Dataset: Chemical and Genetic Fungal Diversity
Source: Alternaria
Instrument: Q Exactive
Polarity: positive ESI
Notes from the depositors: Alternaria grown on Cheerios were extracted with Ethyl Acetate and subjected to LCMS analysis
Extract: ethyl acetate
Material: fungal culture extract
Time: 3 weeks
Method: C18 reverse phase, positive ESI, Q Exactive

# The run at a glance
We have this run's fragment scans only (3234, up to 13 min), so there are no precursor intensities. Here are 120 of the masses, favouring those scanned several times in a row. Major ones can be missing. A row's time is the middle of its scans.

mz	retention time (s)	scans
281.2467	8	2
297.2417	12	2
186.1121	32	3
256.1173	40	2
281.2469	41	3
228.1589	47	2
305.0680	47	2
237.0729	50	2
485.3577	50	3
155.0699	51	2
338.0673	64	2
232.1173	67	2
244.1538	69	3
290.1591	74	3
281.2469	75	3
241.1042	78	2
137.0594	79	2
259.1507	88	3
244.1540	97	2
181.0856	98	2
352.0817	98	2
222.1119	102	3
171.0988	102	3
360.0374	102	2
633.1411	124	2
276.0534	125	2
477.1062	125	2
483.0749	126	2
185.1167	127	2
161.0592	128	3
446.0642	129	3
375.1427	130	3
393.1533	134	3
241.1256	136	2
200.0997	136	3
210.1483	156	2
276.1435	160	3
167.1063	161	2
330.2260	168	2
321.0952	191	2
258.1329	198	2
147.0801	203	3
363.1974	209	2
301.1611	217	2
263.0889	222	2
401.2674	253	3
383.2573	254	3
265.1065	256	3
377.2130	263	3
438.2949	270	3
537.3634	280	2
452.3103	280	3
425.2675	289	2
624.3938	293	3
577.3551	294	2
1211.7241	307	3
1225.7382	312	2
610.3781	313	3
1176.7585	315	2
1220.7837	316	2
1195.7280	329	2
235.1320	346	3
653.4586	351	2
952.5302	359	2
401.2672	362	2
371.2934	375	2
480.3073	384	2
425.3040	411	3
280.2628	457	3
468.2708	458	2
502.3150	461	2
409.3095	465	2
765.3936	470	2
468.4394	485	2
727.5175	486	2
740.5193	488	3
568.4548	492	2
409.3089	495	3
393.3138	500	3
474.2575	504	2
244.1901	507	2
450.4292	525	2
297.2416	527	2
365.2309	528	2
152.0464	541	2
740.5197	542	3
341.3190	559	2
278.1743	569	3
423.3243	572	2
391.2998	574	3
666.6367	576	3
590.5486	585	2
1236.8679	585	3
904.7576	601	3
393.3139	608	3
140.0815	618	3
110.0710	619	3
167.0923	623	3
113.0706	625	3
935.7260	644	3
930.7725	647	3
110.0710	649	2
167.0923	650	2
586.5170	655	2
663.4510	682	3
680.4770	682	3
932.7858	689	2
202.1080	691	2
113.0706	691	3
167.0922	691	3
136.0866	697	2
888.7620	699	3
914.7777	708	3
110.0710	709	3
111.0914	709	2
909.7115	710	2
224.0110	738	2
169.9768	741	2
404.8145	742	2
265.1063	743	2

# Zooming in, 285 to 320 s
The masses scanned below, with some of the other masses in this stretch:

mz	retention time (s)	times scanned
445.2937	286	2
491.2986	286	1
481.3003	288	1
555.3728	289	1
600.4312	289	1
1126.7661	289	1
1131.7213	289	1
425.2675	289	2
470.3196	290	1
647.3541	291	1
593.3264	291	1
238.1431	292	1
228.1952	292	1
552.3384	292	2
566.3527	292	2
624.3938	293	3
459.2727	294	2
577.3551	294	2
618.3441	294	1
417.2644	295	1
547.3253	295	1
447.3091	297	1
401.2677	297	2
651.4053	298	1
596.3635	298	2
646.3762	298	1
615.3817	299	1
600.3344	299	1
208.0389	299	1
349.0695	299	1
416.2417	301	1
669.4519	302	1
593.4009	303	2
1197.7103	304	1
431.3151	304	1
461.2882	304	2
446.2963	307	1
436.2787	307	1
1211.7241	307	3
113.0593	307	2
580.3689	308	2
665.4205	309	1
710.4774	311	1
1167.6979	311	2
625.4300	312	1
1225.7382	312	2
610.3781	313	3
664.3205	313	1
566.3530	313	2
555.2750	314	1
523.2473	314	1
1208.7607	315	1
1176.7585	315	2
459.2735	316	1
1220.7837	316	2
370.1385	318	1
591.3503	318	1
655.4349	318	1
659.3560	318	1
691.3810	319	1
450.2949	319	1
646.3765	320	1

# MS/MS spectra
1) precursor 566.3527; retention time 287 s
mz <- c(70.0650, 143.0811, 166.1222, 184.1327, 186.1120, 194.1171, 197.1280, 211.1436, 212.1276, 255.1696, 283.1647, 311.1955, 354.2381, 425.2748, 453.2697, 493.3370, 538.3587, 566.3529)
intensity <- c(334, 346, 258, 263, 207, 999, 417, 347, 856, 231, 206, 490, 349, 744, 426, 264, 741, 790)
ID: Tentatively CCC(C)C1NC(=O)C2CCCN2C(=O)C(CC(C)C)OC(=O)CCNC(=O)C(C)NC(=O)C(C(C)C)NC1=O or a related isomer (C28H47N5O7, [M+H]+). Confidence 0.52. Class: Peptidomimetics.
Annotated peaks:
70.0650 C4H8N+
143.0811 C6H11N2O2+
166.1222 C10H16NO+
184.1327 C10H18NO2+
186.1120 C9H16NO3+
194.1171 C11H16NO2+
197.1280 C10H17N2O2+
211.1436 C11H19N2O2+
212.1276 C11H18NO3+
255.1696 C13H23N2O3+
283.1647 C14H23N2O4+
311.1955 C16H27N2O4+
354.2381 C18H32N3O4+
425.2748 C21H37N4O5+
453.2697 C22H37N4O6+
493.3370 C26H45N4O5+ loss of C2H3NO2
538.3587 C27H48N5O6+ loss of CO
566.3529 C28H48N5O7+ (precursor)
Possible structures for C28H47N5O7 [M+H]+ (probability):
CCC(C)C1NC(=O)C2CCCN2C(=O)C(CC(C)C)OC(=O)CCNC(=O)C(C)NC(=O)C(C(C)C)NC1=O (0.43)
CCC(C)C1NC(=O)C2CCCN2C(=O)C(C(C)CC)OC(=O)CCNC(=O)C(C)NC(=O)C(C(C)C)NC1=O (0.05)
none of these (0.52)

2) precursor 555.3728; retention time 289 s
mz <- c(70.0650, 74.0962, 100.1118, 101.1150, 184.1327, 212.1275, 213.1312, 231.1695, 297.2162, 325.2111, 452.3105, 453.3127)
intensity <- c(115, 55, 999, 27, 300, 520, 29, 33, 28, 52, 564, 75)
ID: C28H51N4O7+; most likely C28H50N4O7 as [M+H]+. No structure assigned. Confidence 0.86.
Annotated peaks:
70.0650 C4H8N+
74.0962 C4H12N+
100.1118 C6H14N+
184.1327 C10H18NO2+
212.1275 C11H18NO3+
325.2111 C17H29N2O4+
452.3105 C24H42N3O5+

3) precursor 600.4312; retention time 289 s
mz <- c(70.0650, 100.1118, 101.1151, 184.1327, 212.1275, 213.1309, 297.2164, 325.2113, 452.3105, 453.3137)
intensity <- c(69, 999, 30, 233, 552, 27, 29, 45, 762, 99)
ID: C30H58N5O7+; most likely C30H54N4O7 as [M+NH4]+. No structure assigned. Confidence 0.89. Class: Carboxylic acids and derivatives.
Annotated peaks:
70.0650 C4H8N+
100.1118 C6H14N+
184.1327 C10H18NO2+
212.1275 C11H18NO3+
325.2113 C17H29N2O4+
452.3105 C24H42N3O5+

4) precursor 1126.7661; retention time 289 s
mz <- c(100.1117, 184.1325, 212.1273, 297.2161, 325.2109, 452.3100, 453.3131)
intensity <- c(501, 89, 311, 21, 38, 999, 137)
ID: Elutes with scan 2, and the two masses fit one molecule, C28H50N4O7, as [M+H]+ there and [2M+NH4]+ here. That would make the ion C56H104N9O14+.
Annotated peaks:
100.1117 C6H14N+
184.1325 C10H18NO2+
212.1273 C11H18NO3+
452.3100 C24H42N3O5+

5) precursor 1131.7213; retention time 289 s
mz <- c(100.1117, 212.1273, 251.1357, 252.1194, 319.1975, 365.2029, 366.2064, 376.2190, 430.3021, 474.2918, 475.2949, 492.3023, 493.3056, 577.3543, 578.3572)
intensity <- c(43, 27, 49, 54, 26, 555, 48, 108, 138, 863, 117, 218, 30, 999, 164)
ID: Comes out with scan 2, and the two masses fit one molecule, C28H50N4O7, as [M+H]+ there and [2M+Na]+ here. So this ion is probably C56H100N8NaO14+.
Annotated peaks:
100.1117 C6H14N+

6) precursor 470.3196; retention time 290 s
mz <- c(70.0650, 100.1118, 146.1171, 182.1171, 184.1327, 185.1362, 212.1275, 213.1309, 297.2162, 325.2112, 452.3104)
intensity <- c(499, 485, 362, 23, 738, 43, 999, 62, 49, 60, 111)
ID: C24H44N3O6+; most likely C24H43N3O6 as [M+H]+. No structure assigned. Confidence 0.81. Class: Carboxylic acids and derivatives.
Annotated peaks:
70.0650 C4H8N+
100.1118 C6H14N+
146.1171 C7H16NO2+
184.1327 C10H18NO2+
212.1275 C11H18NO3+
297.2162 C16H29N2O3+
325.2112 C17H29N2O4+
452.3104 C24H42N3O5+ loss of H2O

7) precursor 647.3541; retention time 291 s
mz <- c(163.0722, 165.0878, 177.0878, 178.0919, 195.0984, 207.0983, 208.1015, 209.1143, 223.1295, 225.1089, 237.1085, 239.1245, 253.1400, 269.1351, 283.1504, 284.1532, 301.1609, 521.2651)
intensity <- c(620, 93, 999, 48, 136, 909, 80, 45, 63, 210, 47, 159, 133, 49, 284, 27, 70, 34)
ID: Ion formula probably C24H47N12O9+. Confidence 0.54.
Annotated peaks:
163.0722 C6H7N6+
165.0878 C6H9N6+
177.0878 C7H9N6+
195.0984 C7H11N6O+
207.0983 C8H11N6O+
209.1143 C8H13N6O+
223.1295 C9H15N6O+
225.1089 C8H13N6O2+
237.1085 C9H13N6O2+
239.1245 C9H15N6O2+
253.1400 C10H17N6O2+
269.1351 C10H17N6O3+
283.1504 C11H19N6O3+
301.1609 C11H21N6O4+
Possible structures for C24H46N12O9 [M+H]+ (probability):
COCN(COC)c1nc(NCOCNc2nc(N(COC)COC)nc(N(COC)COC)n2)nc(N(COC)COC)n1 (0.33)
none of these (0.67)

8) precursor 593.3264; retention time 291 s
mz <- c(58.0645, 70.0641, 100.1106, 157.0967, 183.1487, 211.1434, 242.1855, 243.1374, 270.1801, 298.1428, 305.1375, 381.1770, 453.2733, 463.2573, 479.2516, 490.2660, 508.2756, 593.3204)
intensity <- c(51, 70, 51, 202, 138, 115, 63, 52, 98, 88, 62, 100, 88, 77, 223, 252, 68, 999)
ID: Appears at about the same time as scan 2, and the two masses fit one molecule, C28H50N4O7, as [M+H]+ there and [M+K]+ here. From this scan alone: By mass alone: 157.0967 C7H13N2O2+, 58.0645 C3H8N+.

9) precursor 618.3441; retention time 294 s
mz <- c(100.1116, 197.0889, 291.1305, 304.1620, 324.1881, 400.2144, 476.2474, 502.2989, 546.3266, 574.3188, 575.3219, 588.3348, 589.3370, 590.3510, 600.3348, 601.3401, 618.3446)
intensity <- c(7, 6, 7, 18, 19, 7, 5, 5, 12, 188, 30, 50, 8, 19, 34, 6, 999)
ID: C29H49N5NaO8+; most likely C29H49N5O8 as [M+Na]+. No structure assigned. Confidence 0.94. Class: Peptidomimetics.
Annotated peaks:
304.1620 C14H23N3NaO3+
324.1881 C14H27N3NaO4+
574.3188 C27H45N5NaO7+ loss of C2H4O
588.3348 C28H47N5NaO7+ loss of CH2O
590.3510 C28H49N5NaO7+ loss of CO
600.3348 C29H47N5NaO7+ loss of H2O
618.3446 C29H49N5NaO8+ (precursor)

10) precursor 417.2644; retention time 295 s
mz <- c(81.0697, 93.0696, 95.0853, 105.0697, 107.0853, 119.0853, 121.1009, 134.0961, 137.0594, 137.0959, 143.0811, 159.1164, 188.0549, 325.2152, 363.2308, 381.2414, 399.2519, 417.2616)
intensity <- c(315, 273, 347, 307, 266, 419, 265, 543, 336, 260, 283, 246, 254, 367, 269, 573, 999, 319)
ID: By mass alone: 159.1164 C12H15+, 143.0811 C6H11N2O2+, 137.0959 C9H13O+, 137.0594 C8H9O2+, 134.0961 C9H12N+, 121.1009 C9H13+, 119.0853 C9H11+, 107.0853 C8H11+, 105.0697 C8H9+, 95.0853 C7H11+, 93.0696 C7H9+, 81.0697 C6H9+.

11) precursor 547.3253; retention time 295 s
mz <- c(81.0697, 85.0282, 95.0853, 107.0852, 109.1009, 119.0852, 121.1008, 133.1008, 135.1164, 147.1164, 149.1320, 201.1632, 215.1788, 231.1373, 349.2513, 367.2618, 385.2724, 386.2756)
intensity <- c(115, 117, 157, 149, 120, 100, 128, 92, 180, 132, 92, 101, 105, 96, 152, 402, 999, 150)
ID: C31H47O8+; most likely C31H46O8 as [M+H]+. No structure assigned. Confidence 0.85.
Annotated peaks:
81.0697 C6H9+
85.0282 C4H5O2+
95.0853 C7H11+
107.0852 C8H11+
109.1009 C8H13+
119.0852 C9H11+
121.1008 C9H13+
133.1008 C10H13+
135.1164 C10H15+
147.1164 C11H15+
149.1320 C11H17+
201.1632 C15H21+
215.1788 C16H23+
231.1373 C15H19O2+
349.2513 C25H33O+
367.2618 C25H35O2+
385.2724 C25H37O3+

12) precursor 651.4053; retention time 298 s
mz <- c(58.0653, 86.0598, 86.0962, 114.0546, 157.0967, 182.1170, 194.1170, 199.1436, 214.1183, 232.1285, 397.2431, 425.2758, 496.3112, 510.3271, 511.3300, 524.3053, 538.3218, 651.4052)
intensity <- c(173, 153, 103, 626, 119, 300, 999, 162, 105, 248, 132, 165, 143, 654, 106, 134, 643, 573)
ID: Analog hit: Destruxin B | CCC(C)C1NC(=O)C2CCCN2C(=O)C(CC(C)C)OC(=O)CCNC(=O)C(C)N(C)C(=O)C(C(C)C)N(C)C1=O | [M+H]+ | delta +57.0215 | +C2H3NO. 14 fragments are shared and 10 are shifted. That gives C32H54N6O8 ([M+H]+). The scaffold is a hypothesis.
Annotated peaks:
58.0653 C3H8N+
86.0598 C4H8NO+
86.0962 C5H12N+
114.0546 C5H8NO2+
157.0967 C7H13N2O2+
182.1170 C10H16NO2+
194.1170 C11H16NO2+
199.1436 C10H19N2O2+
214.1183 C9H16N3O3+
232.1285 C9H18N3O4+
397.2431 C19H33N4O5+
510.3271 C25H44N5O6+
538.3218 C26H44N5O7+
651.4052 C32H55N6O8+ (precursor)

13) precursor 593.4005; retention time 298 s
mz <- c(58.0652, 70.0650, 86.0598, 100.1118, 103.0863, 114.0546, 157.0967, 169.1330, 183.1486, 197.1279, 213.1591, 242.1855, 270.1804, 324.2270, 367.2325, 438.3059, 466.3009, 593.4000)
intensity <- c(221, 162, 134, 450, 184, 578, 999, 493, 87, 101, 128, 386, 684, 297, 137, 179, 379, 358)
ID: C30H53N6O6+; most likely C30H52N6O6 as [M+H]+. No structure assigned. Confidence 0.99.
Annotated peaks:
58.0652 C3H8N+
70.0650 C4H8N+
86.0598 C4H8NO+
100.1118 C6H14N+
103.0863 C4H11N2O+
114.0546 C5H8NO2+
157.0967 C7H13N2O2+
169.1330 C9H17N2O+
183.1486 C10H19N2O+
197.1279 C10H17N2O2+
213.1591 C11H21N2O2+
242.1855 C12H24N3O2+
270.1804 C13H24N3O3+
324.2270 C17H30N3O3+
367.2325 C18H31N4O4+
438.3059 C22H40N5O4+
466.3009 C23H40N5O5+
593.4000 C30H53N6O6+ (precursor)

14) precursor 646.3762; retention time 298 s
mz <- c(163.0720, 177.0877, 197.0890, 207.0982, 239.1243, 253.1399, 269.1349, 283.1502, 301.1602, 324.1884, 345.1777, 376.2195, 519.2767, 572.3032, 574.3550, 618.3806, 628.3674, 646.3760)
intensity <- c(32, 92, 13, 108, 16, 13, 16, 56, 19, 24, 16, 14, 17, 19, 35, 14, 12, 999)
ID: C31H53N5NaO8+; most likely C31H53N5O8 as [M+Na]+. No structure assigned. Confidence 0.97. Class: Peptidomimetics.
Annotated peaks:
163.0720 C8H12NaO2+
177.0877 C9H14NaO2+
197.0890 C7H14N2NaO3+
207.0982 C10H16NaO3+
239.1243 C11H20NaO4+
253.1399 C12H22NaO4+
269.1349 C12H22NaO5+
301.1602 C10H25N2O8+
324.1884 C14H27N3NaO4+
345.1777 C17H26N2NaO4+
376.2195 C18H31N3NaO4+
519.2767 C24H40N4NaO7+
572.3032 C27H43N5NaO7+ loss of C4H10O
574.3550 C28H49N5NaO6+ loss of C3H4O2
618.3806 C30H53N5NaO7+ loss of CO
628.3674 C31H51N5NaO7+ loss of H2O
646.3760 C31H53N5NaO8+ (precursor)

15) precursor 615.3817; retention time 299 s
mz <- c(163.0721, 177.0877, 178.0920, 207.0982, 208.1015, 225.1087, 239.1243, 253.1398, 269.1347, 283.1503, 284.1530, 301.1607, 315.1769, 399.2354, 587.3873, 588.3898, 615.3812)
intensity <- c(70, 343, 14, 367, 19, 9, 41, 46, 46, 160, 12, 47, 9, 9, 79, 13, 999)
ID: Elutes with scan 13, and the two masses fit one molecule, C30H52N6O6, as [M+H]+ there and [M+Na]+ here. The ion is then C30H52N6NaO6+.
Annotated peaks:
587.3873 C29H52N6NaO5+ loss of CO
615.3812 C30H52N6NaO6+ (precursor)

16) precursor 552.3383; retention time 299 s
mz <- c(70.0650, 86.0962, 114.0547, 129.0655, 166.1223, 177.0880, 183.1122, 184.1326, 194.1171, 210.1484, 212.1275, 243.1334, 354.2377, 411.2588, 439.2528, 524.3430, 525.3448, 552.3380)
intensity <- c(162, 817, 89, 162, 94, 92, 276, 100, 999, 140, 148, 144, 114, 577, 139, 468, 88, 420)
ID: C27H46N5O7+; most likely C27H45N5O7 as [M+H]+. No structure assigned. Confidence 1.00. Class: Peptidomimetics.
Annotated peaks:
70.0650 C4H8N+
86.0962 C5H12N+
114.0547 C5H8NO2+
129.0655 C5H9N2O2+
166.1223 C10H16NO+
183.1122 C9H15N2O2+
184.1326 C10H18NO2+
194.1171 C11H16NO2+
210.1484 C12H20NO2+
212.1275 C11H18NO3+
243.1334 C11H19N2O4+
354.2377 C18H32N3O4+
411.2588 C20H35N4O5+
439.2528 C21H35N4O6+
524.3430 C26H46N5O6+ loss of CO
552.3380 C27H46N5O7+ (precursor)

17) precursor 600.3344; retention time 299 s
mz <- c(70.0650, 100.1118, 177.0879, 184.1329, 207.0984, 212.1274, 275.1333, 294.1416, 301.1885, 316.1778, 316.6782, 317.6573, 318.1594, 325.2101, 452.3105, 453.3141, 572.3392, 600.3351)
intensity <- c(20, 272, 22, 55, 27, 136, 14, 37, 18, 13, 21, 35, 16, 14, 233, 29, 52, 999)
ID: Tentatively destruxin A, C=CCC1OC(=O)CCNC(=O)C(C)N(C)C(=O)C(C(C)C)N(C)C(=O)C(C(C)CC)NC(=O)C2CCCN2C1=O or a related isomer (C29H47N5O7, [M+Na]+). Confidence 0.50.
Annotated peaks:
70.0650 C4H8N+
100.1118 C6H14N+
177.0879 C9H14NaO2+
184.1329 C10H18NO2+
207.0984 C10H16NaO3+
212.1274 C11H18NO3+
294.1416 C12H21N3NaO4+
301.1885 C16H26N2NaO2+
316.1778 C19H23N3Na+
318.1594 C20H20N3O+
452.3105 C24H42N3O5+
572.3392 C28H47N5NaO6+ loss of CO
600.3351 C29H47N5NaO7+ (precursor)

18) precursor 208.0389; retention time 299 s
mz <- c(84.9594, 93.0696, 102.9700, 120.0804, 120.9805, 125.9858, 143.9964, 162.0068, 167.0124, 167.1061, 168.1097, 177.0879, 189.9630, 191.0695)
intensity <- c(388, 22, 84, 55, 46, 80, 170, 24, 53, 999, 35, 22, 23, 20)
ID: Reads as calcium adduct ion (CaC7H10N3O2+). Confidence 0.53.

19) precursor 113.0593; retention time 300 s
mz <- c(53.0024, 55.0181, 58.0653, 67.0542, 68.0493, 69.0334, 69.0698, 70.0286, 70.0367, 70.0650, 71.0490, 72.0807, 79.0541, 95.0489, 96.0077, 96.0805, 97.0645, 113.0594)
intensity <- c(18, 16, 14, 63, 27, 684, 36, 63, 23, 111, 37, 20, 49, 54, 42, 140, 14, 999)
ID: By mass alone: 95.0489 C6H7O+, 79.0541 C6H7+, 71.0490 C4H7O+, 70.0286 C3H4NO+, 69.0698 C5H9+, 69.0334 C4H5O+, 67.0542 C5H7+.

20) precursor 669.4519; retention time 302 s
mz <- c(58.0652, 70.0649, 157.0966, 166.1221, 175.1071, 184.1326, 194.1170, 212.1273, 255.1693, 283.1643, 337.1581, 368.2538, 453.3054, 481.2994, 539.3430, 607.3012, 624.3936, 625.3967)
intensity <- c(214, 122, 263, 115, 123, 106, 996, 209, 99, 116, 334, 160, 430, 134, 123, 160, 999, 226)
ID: Precursor loses C2H7N to 624.3936. By mass alone: 166.1221 C10H16NO+, 157.0966 C7H13N2O2+, 70.0649 C4H8N+, 58.0652 C3H8N+. Ranked ion formulas (unconfirmed): C32H65N2O12+, score 0.14.

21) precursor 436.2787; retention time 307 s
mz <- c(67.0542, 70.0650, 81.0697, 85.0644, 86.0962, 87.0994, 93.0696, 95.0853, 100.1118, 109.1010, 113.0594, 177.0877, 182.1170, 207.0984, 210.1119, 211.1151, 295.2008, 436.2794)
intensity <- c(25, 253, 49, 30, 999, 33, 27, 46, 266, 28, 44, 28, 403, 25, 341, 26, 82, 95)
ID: By mass alone: 100.1118 C6H14N+, 86.0962 C5H12N+, 70.0650 C4H8N+. Ranked ion formulas (unconfirmed): C23H38N3O5+, score 0.17.

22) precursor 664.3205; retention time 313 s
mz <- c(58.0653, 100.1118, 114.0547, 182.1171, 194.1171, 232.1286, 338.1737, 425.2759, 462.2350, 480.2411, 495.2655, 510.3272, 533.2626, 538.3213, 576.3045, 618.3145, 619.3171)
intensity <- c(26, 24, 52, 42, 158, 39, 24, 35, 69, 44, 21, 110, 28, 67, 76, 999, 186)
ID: Precursor loses CH2O2 to 618.3145. By mass alone: 114.0547 C5H8NO2+.

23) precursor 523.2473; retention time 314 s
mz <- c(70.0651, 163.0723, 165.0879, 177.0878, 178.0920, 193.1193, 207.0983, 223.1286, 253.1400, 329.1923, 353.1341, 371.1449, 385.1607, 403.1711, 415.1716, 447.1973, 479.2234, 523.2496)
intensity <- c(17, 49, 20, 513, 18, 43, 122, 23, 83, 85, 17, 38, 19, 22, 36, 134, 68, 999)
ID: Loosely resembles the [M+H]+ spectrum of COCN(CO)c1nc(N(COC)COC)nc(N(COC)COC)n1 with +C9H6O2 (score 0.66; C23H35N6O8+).

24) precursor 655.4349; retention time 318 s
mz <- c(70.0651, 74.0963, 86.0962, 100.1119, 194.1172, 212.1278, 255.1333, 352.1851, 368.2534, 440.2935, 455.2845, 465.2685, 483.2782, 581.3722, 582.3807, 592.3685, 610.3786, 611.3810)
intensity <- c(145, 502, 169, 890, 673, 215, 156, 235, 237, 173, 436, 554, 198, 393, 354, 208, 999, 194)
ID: Precursor loses C2H7N to 610.3786. By mass alone: 100.1119 C6H14N+, 86.0962 C5H12N+, 74.0963 C4H12N+, 70.0651 C4H8N+.

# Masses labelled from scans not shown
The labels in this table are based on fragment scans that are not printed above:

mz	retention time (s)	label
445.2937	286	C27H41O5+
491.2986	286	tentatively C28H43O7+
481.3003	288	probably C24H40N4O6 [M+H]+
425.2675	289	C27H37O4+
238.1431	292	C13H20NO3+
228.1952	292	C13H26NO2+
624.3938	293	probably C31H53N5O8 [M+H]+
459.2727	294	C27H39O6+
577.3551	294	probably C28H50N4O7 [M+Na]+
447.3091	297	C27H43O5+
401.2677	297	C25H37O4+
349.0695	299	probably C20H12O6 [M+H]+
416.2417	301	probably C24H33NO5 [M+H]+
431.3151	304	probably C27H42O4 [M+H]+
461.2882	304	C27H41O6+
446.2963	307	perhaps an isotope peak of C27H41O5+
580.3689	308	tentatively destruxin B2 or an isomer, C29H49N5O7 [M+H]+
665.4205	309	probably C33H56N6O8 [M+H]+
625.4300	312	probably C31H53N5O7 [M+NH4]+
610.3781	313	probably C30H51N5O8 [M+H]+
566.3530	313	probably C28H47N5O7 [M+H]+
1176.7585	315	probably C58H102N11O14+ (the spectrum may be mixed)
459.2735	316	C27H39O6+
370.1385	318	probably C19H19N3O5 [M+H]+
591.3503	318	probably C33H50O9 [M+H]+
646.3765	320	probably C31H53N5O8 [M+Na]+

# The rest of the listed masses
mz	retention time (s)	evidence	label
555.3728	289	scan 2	probably C28H50N4O7 [M+H]+
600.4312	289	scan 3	probably C30H54N4O7 [M+NH4]+
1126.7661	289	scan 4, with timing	probably [2M+NH4]+ of the molecule that gives 555.3728 (C28H50N4O7)
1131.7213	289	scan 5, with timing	probably [2M+Na]+ of the molecule that gives 555.3728 (C28H50N4O7)
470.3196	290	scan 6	probably C24H43N3O6 [M+H]+
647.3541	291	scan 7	tentatively C24H47N12O9+
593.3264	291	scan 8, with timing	probably [M+K]+ of the molecule that gives 555.3728 (C28H50N4O7)
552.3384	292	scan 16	probably C27H45N5O7 [M+H]+
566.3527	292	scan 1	tentatively CCC(C)C1NC(=O)C2CCCN2C(=O)C(CC(C)C)OC(=O)CCNC(=O)C(C)NC(=O)C(C(C)C)NC1=O or an isomer, C28H47N5O7 [M+H]+
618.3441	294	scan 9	probably C29H49N5O8 [M+Na]+
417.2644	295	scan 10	unknown
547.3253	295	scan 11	probably C31H46O8 [M+H]+
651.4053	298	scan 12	probably C32H54N6O8 [M+H]+
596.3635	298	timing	probably [M+H]+ of the molecule that gives 618.3441 (C29H49N5O8)
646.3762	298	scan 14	probably C31H53N5O8 [M+Na]+
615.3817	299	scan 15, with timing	probably [M+Na]+ of the molecule that gives 593.4009 (C30H52N6O6)
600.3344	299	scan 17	tentatively destruxin A or an isomer, C29H47N5O7 [M+Na]+
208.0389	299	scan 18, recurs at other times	probably a calcium adduct ion (perhaps background, or a peak's tail)
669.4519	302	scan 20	unknown
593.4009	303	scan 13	probably C30H52N6O6 [M+H]+
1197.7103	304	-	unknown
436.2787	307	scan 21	unknown
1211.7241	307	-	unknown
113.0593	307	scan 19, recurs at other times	unknown (perhaps background, or a peak's tail)
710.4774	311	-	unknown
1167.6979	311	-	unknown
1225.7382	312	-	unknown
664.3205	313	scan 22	unknown
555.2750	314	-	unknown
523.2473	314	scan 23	unknown
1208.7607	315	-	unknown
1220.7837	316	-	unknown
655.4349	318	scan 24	unknown
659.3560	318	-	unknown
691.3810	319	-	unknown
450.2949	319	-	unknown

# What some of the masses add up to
- At 289 s, 4 masses probably come from one molecule, C28H50N4O7: 555.3728 [M+H]+, 593.3264 [M+K]+, 1131.7213 [2M+Na]+ and 1126.7661 [2M+NH4]+.
- At 294 s, 2 masses probably come from one molecule, C29H49N5O8: 618.3441 [M+Na]+ and 596.3635 [M+H]+.
- At 303 s, 2 masses probably come from one molecule, C30H52N6O6: 593.4009 [M+H]+ and 615.3817 [M+Na]+.